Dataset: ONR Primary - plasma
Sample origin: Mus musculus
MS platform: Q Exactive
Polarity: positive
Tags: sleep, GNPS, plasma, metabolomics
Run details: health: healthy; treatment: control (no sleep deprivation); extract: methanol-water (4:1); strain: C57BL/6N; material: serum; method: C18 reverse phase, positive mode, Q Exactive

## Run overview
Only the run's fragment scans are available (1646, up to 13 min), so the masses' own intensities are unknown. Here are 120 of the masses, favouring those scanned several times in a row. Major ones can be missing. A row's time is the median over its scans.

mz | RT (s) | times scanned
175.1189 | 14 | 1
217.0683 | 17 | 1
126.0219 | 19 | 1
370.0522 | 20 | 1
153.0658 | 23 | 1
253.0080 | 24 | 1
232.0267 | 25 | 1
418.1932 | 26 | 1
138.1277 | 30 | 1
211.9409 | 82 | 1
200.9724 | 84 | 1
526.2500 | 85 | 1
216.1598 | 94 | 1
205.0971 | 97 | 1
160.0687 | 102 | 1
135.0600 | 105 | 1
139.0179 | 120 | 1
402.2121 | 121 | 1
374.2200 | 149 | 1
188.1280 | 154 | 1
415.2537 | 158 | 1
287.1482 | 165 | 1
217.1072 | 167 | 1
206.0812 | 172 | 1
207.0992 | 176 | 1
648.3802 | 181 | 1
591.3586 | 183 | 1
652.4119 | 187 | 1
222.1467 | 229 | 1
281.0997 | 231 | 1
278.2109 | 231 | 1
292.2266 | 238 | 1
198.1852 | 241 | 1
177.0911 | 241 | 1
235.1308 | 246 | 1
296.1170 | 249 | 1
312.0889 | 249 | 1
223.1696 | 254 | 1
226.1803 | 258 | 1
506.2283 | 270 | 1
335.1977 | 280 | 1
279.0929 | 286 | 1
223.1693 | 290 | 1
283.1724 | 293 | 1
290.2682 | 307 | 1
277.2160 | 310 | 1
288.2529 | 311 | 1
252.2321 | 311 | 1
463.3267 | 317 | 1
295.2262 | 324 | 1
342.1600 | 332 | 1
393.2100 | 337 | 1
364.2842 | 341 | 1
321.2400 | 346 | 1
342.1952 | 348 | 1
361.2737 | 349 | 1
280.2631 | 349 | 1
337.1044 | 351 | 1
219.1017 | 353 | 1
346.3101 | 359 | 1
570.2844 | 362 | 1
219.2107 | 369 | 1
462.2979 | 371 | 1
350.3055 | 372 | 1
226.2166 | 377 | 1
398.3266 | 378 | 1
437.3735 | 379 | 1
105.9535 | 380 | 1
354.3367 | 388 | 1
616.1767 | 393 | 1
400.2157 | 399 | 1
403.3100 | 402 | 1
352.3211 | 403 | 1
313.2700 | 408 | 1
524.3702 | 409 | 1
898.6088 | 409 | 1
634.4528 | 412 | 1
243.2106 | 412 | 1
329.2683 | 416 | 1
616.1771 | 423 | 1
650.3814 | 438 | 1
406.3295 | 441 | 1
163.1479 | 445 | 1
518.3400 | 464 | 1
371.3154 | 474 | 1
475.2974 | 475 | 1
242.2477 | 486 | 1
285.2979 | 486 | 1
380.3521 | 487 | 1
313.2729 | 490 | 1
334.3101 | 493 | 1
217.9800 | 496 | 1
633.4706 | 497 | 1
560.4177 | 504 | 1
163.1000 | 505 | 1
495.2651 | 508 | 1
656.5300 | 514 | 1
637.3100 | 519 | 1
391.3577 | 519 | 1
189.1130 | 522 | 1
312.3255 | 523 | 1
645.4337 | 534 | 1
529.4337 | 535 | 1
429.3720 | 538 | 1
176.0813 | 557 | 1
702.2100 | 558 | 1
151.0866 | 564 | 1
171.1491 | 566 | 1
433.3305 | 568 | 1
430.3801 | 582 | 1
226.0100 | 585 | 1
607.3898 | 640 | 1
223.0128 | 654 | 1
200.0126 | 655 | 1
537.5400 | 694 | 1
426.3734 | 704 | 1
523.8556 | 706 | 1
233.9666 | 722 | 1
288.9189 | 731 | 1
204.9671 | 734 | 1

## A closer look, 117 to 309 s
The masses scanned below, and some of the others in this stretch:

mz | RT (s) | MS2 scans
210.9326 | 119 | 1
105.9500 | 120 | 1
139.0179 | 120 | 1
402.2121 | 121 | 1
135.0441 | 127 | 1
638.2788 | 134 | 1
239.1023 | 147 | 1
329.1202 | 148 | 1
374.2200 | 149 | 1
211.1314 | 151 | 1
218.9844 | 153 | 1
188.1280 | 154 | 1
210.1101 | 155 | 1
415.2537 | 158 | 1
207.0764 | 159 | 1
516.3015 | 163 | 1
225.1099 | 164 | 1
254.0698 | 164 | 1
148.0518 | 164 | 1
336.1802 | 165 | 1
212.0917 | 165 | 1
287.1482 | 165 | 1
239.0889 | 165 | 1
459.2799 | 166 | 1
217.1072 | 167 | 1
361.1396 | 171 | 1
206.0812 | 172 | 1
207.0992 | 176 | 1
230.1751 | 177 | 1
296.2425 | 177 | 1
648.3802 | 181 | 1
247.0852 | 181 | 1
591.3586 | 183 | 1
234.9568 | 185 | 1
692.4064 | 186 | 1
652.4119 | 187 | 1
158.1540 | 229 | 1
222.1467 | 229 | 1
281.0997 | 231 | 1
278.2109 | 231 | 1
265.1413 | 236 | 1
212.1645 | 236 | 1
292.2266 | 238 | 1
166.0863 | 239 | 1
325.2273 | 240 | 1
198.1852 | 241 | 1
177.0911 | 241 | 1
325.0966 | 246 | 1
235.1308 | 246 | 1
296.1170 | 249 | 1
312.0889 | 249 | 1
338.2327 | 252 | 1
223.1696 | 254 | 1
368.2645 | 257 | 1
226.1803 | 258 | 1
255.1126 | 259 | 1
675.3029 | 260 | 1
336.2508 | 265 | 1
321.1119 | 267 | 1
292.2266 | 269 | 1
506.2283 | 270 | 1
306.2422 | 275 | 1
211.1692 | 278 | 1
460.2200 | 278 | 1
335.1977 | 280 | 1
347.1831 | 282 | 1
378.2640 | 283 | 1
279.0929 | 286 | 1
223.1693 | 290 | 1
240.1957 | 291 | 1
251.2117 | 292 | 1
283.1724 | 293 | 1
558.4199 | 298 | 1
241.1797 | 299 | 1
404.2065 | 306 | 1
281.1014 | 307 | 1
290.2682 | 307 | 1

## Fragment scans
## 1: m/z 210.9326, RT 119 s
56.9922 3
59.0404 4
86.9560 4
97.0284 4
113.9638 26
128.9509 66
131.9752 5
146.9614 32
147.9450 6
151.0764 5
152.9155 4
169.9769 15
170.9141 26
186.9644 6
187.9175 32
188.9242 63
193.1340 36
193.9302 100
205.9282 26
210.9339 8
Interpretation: Reads as inorganic or metal-containing ion.

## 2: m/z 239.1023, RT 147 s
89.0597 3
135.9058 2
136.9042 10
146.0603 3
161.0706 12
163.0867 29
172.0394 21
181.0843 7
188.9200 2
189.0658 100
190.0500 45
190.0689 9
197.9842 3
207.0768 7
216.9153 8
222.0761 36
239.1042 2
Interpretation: Ion formula C11H15N2O4+; adduct and structure open.
Peak formulas, by exact mass: 161.0706 = C9H9N2O+ (C2H6O3 lost); 163.0867 = C9H11N2O+ (C2H4O3 lost); 172.0394 = C10H6NO2+; 189.0658 = C10H9N2O2+; 190.0500 = C10H8NO3+; 207.0768 = C10H11N2O3+ (CH4O lost); 222.0761 = C11H12NO4+ (NH3 lost); 239.1042 = C11H15N2O4+ (precursor)

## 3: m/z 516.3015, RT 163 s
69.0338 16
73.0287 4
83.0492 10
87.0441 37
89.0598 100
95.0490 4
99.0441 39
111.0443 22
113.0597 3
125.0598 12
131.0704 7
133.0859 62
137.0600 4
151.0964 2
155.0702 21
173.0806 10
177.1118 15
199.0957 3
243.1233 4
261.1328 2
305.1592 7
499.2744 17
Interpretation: Tentative composition C22H46NO12+.
Ranked candidates for C22H42O12 [M+NH4]+: OCCOCCOCCOCCOC1COC2C(OCCOCCOCCOCCO)COC12 (28%); O=C(CCCCC(=O)OCCOCCOCCOCCO)OCCOCCOCCOCCO (6%); OCCOCCOCCOCCOCCOC1COC2C(OCCOCCOCCO)COC12 (in silico) (3%); something else (63%)
Peak formulas, by exact mass: 69.0338 = C4H5O+; 83.0492 = C5H7O+; 87.0441 = C4H7O2+; 89.0598 = C4H9O2+; 95.0490 = C6H7O+; 99.0441 = C5H7O2+; 111.0443 = C6H7O2+; 125.0598 = C7H9O2+; 131.0704 = C6H11O3+; 133.0859 = C6H13O3+; 155.0702 = C8H11O3+; 173.0806 = C8H13O4+; 177.1118 = C8H17O4+; 243.1233 = C12H19O5+; 499.2744 = C22H43O12+ (NH3 lost)

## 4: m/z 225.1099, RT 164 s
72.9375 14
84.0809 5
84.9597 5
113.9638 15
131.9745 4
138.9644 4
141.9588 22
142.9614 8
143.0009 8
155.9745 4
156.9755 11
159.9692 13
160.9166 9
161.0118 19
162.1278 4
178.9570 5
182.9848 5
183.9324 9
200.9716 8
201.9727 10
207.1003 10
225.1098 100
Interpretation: Losses from the precursor: H2O to 207.1003. Low-mass fragments fit 84.0809 C5H10N+. Possible markers: 84.0809 (lysine or pipecolate immonium).

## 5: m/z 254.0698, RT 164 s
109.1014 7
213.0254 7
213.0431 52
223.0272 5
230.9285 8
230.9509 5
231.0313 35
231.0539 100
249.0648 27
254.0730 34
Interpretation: Reads as metal adduct ion.

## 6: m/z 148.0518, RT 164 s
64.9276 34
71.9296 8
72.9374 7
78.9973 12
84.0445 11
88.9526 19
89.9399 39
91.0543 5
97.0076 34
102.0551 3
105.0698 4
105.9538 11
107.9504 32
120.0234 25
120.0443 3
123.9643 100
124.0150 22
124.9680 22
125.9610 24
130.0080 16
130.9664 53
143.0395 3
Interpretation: Low-mass fragments fit 91.0543 C7H7+, 84.0445 C4H6NO+.

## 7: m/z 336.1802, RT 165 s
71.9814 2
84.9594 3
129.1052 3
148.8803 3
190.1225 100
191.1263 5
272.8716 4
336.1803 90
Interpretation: Tentative composition C18H26NO5+. This scan alone may not settle the call.
Ranked candidates for C18H25NO5 [M+H]+: CC(C)(C)OC(=O)Nc1ccc(O)cc1C1(C(=O)O)CCCCC1 (5%); COc1ccc(C2(C(=O)O)CCCC2)c(NC(=O)OC(C)(C)C)c1 (4%); COc1ccc(NC(=O)OC(C)(C)C)c(C2(C(=O)O)CCCC2)c1 (3%); CC(C)(C)OC(=O)Nc1c(O)cccc1C1(C(=O)O)CCCCC1 (3%); something else (85%)
Peak formulas, by exact mass: 190.1225 = C12H16NO+; 336.1803 = C18H26NO5+ (precursor)

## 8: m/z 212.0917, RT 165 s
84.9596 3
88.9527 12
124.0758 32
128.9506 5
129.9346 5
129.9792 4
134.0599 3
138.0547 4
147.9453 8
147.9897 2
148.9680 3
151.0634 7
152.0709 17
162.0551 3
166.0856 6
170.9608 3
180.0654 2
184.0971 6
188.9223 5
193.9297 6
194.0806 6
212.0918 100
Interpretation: Likely formula C10H13NO4 ([M+H]+, ion C10H14NO4+).
Peak formulas, by exact mass: 124.0758 = C7H10NO+ (C3H4O3 lost); 134.0599 = C8H8NO+ (C2H6O3 lost); 138.0547 = C7H8NO2+ (C3H6O2 lost); 151.0634 = C8H9NO2+•; 152.0709 = C8H10NO2+ (C2H4O2 lost); 162.0551 = C9H8NO2+; 166.0856 = C9H12NO2+ (CH2O2 lost); 180.0654 = C9H10NO3+ (CH4O lost); 184.0971 = C9H14NO3+ (CO lost); 194.0806 = C10H12NO3+ (H2O lost); 212.0918 = C10H14NO4+ (precursor)

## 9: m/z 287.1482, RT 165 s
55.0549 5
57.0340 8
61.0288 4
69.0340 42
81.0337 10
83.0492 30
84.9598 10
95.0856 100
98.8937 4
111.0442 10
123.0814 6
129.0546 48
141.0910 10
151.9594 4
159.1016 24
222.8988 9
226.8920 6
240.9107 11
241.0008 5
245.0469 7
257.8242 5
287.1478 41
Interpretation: Tentative formulas, best first: C14H23O6+, score 0.51. The first would be C14H22O6 as [M+H]+. If C14H23O6+: peaks explained: 159.1016 C8H15O3+, 141.0910 C8H13O2+, 129.0546 C6H9O3+, 123.0814 C8H11O+, 111.0442 C6H7O2+, 95.0856 C7H11+, 83.0492 C5H7O+, 81.0337 C5H5O+, 69.0340 C4H5O+, 61.0288 C2H5O2+, 57.0340 C3H5O+, 55.0549 C4H7+. Losses from the precursor: C6H10O4 to 141.0910.

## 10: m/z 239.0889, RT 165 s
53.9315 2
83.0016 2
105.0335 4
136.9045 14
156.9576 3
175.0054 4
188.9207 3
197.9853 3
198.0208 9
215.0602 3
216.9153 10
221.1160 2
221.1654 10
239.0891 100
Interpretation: Ion formula C10H16NaO5+; adduct and structure open. This ion alone may not settle the call.

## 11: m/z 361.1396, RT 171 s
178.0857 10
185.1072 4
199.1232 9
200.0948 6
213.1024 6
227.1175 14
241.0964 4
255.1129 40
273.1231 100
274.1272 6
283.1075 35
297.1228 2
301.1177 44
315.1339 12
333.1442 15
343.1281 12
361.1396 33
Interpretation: Likely formula C18H20N2O6 ([M+H]+, ion C18H21N2O6+).
Ranked candidates for C18H20N2O6 [M+H]+: CC1=C(CCC(=O)O)C(=Cc2[nH]c(C=O)c(C)c2CCC(=O)O)NC1=O (in silico) (9%); Cc1c(-c2[nH]c(C=O)c(CCC(=O)O)c2C)[nH]c(C=O)c1CCC(=O)O (in silico) (3%); Cc1c(C=O)[nH]c(-c2[nH]c(C=O)c(C)c2CCC(=O)O)c1CCC(=O)O (in silico) (3%); something else (85%)
Peak formulas, by exact mass: 178.0857 = C10H12NO2+; 185.1072 = C12H13N2+; 199.1232 = C13H15N2+; 213.1024 = C13H13N2O+; 227.1175 = C14H15N2O+; 241.0964 = C14H13N2O2+; 255.1129 = C15H15N2O2+; 273.1231 = C15H17N2O3+ (C3H4O3 lost); 283.1075 = C16H15N2O3+ (C2H6O3 lost); 301.1177 = C16H17N2O4+ (C2H4O2 lost); 315.1339 = C17H19N2O4+ (CH2O2 lost); 333.1442 = C17H21N2O5+ (CO lost); 343.1281 = C18H19N2O5+ (H2O lost); 361.1396 = C18H21N2O6+ (precursor)

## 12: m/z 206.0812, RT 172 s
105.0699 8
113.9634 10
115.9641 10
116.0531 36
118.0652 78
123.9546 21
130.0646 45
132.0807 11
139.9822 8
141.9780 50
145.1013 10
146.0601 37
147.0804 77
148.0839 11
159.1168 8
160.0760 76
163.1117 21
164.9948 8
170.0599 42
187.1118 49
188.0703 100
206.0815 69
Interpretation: Likely formula C11H11NO3 ([M+H]+, ion C11H12NO3+).
Ranked candidates for C11H11NO3 [M+H]+: Indolelactic acid, O=C(O)C(O)Cc1c[nH]c2ccccc12 (38%); something else (62%)
Peak formulas, by exact mass: 105.0699 = C8H9+; 118.0652 = C8H8N+ (C3H4O3 lost); 130.0646 = C9H8N+ (C2H4O3 lost); 132.0807 = C9H10N+ (C2H2O3 lost); 146.0601 = C9H8NO+ (C2H4O2 lost); 147.0804 = C10H11O+ (CHNO2 lost); 160.0760 = C10H10NO+ (CH2O2 lost); 170.0599 = C11H8NO+ (2 H2O lost); 188.0703 = C11H10NO2+ (H2O lost); 206.0815 = C11H12NO3+ (precursor)

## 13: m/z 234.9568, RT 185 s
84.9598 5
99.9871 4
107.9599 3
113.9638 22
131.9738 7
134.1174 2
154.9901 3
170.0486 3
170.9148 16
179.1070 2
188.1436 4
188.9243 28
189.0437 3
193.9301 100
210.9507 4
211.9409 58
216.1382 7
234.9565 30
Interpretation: Reads as inorganic or metal-containing ion.

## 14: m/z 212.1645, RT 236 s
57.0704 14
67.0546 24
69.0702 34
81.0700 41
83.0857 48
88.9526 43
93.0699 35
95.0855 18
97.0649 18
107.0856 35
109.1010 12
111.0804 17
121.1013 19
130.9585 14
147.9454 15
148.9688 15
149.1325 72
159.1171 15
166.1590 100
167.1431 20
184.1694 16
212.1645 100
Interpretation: Ion formula C12H22NO2+; adduct and structure open.
Peak formulas, by exact mass: 57.0704 = C4H9+; 67.0546 = C5H7+; 69.0702 = C5H9+; 81.0700 = C6H9+; 83.0857 = C6H11+; 93.0699 = C7H9+; 95.0855 = C7H11+; 97.0649 = C6H9O+; 107.0856 = C8H11+; 109.1010 = C8H13+; 111.0804 = C7H11O+; 121.1013 = C9H13+ (C3H9NO2 lost); 149.1325 = C11H17+ (CH5NO2 lost); 159.1171 = C12H15+ (2 H2O + NH3 lost); 166.1590 = C11H20N+ (CH2O2 lost); 167.1431 = C11H19O+ (CH3NO lost); 184.1694 = C11H22NO+ (CO lost); 212.1645 = C12H22NO2+ (precursor)

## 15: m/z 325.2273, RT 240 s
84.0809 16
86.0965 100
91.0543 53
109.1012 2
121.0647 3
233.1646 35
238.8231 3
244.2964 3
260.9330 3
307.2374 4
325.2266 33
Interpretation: Ion formula C21H29N2O+; adduct and structure open.
Peak formulas, by exact mass: 84.0809 = C5H10N+; 86.0965 = C5H12N+; 91.0543 = C7H7+; 233.1646 = C14H21N2O+ (C7H8 lost); 325.2266 = C21H29N2O+ (precursor)

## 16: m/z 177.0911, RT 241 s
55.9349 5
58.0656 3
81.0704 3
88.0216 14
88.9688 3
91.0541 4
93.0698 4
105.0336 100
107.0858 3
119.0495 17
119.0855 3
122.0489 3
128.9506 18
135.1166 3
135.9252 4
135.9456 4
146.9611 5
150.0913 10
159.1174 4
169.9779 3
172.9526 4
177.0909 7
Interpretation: Likely formula C11H12O2 ([M+H]+, ion C11H13O2+). This scan alone may not settle the call.
Peak formulas, by exact mass: 91.0541 = C7H7+ (C4H6O2 lost); 105.0336 = C7H5O+ (C4H8O lost); 119.0495 = C8H7O+ (C3H6O lost); 177.0909 = C11H13O2+ (precursor)

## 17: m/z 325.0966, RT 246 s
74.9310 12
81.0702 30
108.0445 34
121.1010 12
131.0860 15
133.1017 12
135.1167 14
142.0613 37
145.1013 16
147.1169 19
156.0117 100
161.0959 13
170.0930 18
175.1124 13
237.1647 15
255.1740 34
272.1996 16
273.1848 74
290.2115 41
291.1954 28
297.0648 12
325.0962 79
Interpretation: Likely formula C13H16N4O4S ([M+H]+, ion C13H17N4O4S+).
Peak formulas, by exact mass: 81.0702 = C6H9+; 108.0445 = C6H6NO+; 121.1010 = C9H13+; 131.0860 = C10H11+; 133.1017 = C10H13+; 135.1167 = C10H15+; 142.0613 = C5H8N3O2+; 145.1013 = C11H13+; 147.1169 = C11H15+; 156.0117 = C6H6NO2S+; 161.0959 = C11H13O+; 170.0930 = C7H12N3O2+; 297.0648 = C11H13N4O4S+ (C2H4 lost); 325.0962 = C13H17N4O4S+ (precursor)

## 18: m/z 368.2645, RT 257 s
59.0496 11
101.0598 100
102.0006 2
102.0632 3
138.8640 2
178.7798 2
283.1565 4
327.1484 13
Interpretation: Likely formula C17H34O7 ([M+NH4]+, ion C17H38NO7+).
Ranked candidates for C17H34O7 [M+NH4]+: CC(=O)OCC(C)OCC(C)OCC(C)OCC(C)OCC(C)O (in silico) (7%); CC(=O)OC(C)COC(C)COC(C)COC(C)COC(C)CO (in silico) (5%); something else (88%)
Peak formulas, by exact mass: 59.0496 = C3H7O+; 101.0598 = C5H9O2+

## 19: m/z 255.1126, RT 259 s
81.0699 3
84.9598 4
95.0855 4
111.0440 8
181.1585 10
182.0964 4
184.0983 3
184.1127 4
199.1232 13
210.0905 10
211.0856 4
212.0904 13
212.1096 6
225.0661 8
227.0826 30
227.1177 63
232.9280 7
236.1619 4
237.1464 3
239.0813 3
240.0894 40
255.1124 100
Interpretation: Likely formula C15H14N2O2 ([M+H]+, ion C15H15N2O2+).
Peak formulas, by exact mass: 81.0699 = C6H9+; 95.0855 = C7H11+; 111.0440 = C6H7O2+; 182.0964 = C13H12N+ (C2H3NO2 lost); 184.1127 = C13H14N+ (C2HNO2 lost); 199.1232 = C13H15N2+ (C2O2 lost); 210.0905 = C14H12NO+ (CH3NO lost); 225.0661 = C13H9N2O2+ (C2H6 lost); 227.1177 = C14H15N2O+ (CO lost); 239.0813 = C14H11N2O2+ (CH4 lost); 240.0894 = C14H12N2O2+•; 255.1124 = C15H15N2O2+ (precursor)

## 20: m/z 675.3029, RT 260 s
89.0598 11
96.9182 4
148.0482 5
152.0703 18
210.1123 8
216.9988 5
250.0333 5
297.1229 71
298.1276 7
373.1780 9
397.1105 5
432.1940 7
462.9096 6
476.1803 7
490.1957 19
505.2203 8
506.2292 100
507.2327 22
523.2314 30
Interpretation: Tentative formulas, best first: C37H47N4O4S2+, score 0.26. Low-mass fragments fit 152.0703 C8H10NO2+, 89.0598 C4H9O2+.

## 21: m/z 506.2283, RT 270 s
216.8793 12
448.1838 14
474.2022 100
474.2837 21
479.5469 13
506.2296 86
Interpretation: Tentative composition C28H32N3O6+.
Peak formulas, by exact mass: 474.2022 = C27H28N3O5+ (CH4O lost); 506.2296 = C28H32N3O6+ (precursor)

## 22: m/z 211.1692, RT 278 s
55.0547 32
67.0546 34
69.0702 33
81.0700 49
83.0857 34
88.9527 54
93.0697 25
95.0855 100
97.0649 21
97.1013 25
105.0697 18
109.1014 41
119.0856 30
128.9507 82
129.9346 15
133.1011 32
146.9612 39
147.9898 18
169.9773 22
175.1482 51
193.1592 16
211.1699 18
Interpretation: Ion formula C13H23O2+; adduct and structure open.
Peak formulas, by exact mass: 55.0547 = C4H7+; 67.0546 = C5H7+; 69.0702 = C5H9+; 81.0700 = C6H9+; 83.0857 = C6H11+; 93.0697 = C7H9+; 95.0855 = C7H11+; 97.0649 = C6H9O+; 97.1013 = C7H13+; 105.0697 = C8H9+; 109.1014 = C8H13+; 133.1011 = C10H13+; 175.1482 = C13H19+ (2 H2O lost); 193.1592 = C13H21O+ (H2O lost); 211.1699 = C13H23O2+ (precursor)

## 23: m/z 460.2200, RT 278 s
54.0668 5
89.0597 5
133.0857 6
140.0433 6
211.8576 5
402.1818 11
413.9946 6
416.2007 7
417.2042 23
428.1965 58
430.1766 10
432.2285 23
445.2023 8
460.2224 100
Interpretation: Low-mass fragments fit 133.0857 C6H13O3+, 89.0597 C4H9O2+.

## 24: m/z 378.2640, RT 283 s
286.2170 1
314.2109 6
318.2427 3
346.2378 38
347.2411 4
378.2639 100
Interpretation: Likely formula C22H35NO4 ([M+H]+, ion C22H36NO4+).
Ranked candidates for C22H35NO4 [M+H]+: CCN1CC2CCC(OC)C34C2CC(C13)C1(O)CC(OC)C2CC4C1C2O (21%); something else (79%)
Peak formulas, by exact mass: 314.2109 = C20H28NO2+; 318.2427 = C20H32NO2+ (C2H4O2 lost); 346.2378 = C21H32NO3+ (CH4O lost); 378.2639 = C22H36NO4+ (precursor)

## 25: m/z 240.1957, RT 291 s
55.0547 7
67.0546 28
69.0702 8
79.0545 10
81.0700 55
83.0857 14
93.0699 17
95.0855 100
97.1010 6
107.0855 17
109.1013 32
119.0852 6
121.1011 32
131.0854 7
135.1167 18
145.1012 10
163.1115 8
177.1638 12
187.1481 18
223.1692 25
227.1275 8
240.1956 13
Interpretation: Ion formula C14H26NO2+; adduct and structure open.
Peak formulas, by exact mass: 55.0547 = C4H7+; 67.0546 = C5H7+; 69.0702 = C5H9+; 79.0545 = C6H7+; 81.0700 = C6H9+; 83.0857 = C6H11+; 93.0699 = C7H9+; 95.0855 = C7H11+; 97.1010 = C7H13+; 107.0855 = C8H11+; 109.1013 = C8H13+; 119.0852 = C9H11+; 121.1011 = C9H13+; 131.0854 = C10H11+; 135.1167 = C10H15+; 145.1012 = C11H13+; 163.1115 = C11H15O+; 177.1638 = C13H21+ (CH5NO2 lost); 187.1481 = C14H19+ (2 H2O + NH3 lost); 223.1692 = C14H23O2+ (NH3 lost); 240.1956 = C14H26NO2+ (precursor)

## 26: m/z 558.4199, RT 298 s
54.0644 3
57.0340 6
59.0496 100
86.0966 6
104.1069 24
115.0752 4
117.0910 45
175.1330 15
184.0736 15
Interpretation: Ion formula C27H60NO10+; adduct and structure open. Class: Organooxygen compounds.
Peak formulas, by exact mass: 57.0340 = C3H5O+; 59.0496 = C3H7O+; 115.0752 = C6H11O2+; 117.0910 = C6H13O2+; 175.1330 = C9H19O3+

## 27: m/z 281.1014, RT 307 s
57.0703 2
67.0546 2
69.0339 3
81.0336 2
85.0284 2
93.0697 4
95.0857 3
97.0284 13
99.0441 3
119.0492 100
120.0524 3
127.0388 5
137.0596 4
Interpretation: Ion formula C14H17O6+; adduct and structure open.
Peak formulas, by exact mass: 93.0697 = C7H9+; 97.0284 = C5H5O2+; 119.0492 = C8H7O+; 127.0388 = C6H7O3+; 137.0596 = C8H9O2+

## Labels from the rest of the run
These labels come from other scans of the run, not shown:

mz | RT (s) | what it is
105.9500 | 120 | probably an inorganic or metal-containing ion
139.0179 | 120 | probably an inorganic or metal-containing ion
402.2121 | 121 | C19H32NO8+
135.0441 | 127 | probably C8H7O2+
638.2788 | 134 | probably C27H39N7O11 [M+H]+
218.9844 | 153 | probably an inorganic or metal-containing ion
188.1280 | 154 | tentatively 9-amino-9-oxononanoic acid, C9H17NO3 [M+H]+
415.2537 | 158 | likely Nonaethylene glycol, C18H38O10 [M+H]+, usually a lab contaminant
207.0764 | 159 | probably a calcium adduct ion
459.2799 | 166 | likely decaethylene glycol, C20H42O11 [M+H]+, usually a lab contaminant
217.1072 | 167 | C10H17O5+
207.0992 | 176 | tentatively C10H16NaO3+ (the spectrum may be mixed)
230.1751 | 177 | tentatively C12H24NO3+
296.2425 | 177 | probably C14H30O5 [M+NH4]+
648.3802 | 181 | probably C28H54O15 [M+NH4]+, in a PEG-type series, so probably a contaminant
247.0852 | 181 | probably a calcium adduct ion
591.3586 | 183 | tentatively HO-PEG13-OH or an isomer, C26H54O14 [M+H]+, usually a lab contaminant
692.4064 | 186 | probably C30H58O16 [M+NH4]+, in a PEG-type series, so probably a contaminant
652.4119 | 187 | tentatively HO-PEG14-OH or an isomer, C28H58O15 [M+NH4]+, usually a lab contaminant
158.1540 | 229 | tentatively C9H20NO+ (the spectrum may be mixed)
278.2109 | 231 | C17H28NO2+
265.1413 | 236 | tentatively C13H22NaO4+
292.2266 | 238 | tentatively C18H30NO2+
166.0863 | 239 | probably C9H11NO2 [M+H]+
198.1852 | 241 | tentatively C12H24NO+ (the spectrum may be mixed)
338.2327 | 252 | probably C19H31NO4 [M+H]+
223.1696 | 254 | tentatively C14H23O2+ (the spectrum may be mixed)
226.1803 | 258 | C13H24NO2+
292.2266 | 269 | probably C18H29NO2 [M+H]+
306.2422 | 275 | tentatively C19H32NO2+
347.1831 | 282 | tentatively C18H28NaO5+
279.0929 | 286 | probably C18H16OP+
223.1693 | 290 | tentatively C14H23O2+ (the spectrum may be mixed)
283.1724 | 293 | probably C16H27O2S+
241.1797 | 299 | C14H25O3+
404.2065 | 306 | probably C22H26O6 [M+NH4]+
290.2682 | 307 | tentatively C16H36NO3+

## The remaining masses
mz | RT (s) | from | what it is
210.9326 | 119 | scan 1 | probably an inorganic or metal-containing ion
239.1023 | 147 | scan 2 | C11H15N2O4+
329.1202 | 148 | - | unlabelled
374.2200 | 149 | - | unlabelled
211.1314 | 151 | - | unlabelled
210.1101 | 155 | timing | probably [M+Na]+ of the molecule that gives 188.1280 (tentatively 9-amino-9-oxononanoic acid)
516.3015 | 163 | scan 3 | tentatively C22H46NO12+
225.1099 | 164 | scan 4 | unlabelled
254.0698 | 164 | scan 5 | probably a metal adduct ion
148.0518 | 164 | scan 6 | unlabelled
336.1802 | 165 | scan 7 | tentatively C18H26NO5+
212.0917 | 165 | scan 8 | probably C10H13NO4 [M+H]+
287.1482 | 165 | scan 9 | unlabelled
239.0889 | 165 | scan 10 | probably C10H16NaO5+
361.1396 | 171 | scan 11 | probably C18H20N2O6 [M+H]+
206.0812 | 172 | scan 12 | probably C11H11NO3 [M+H]+
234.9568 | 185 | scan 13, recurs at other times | probably an inorganic or metal-containing ion (perhaps background, or a peak's tail)
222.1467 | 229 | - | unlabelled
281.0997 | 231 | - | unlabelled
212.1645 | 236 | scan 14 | C12H22NO2+
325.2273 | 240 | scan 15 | C21H29N2O+
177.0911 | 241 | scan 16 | probably C11H12O2 [M+H]+
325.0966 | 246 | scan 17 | probably C13H16N4O4S [M+H]+
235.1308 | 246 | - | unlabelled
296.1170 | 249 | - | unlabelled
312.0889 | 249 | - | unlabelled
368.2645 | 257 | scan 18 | probably C17H34O7 [M+NH4]+
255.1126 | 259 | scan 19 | probably C15H14N2O2 [M+H]+
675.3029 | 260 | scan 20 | unlabelled
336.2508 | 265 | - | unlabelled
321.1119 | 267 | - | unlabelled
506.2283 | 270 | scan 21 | tentatively C28H32N3O6+
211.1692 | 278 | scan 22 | C13H23O2+
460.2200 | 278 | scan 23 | unlabelled
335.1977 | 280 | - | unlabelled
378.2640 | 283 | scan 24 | probably C22H35NO4 [M+H]+
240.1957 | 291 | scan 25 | C14H26NO2+
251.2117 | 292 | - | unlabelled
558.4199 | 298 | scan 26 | C27H60NO10+
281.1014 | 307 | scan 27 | C14H17O6+

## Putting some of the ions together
- At 154 s, 2 masses probably come from one molecule, tentatively 9-amino-9-oxononanoic acid (C9H17NO3): 188.1280 [M+H]+ and 210.1101 [M+Na]+.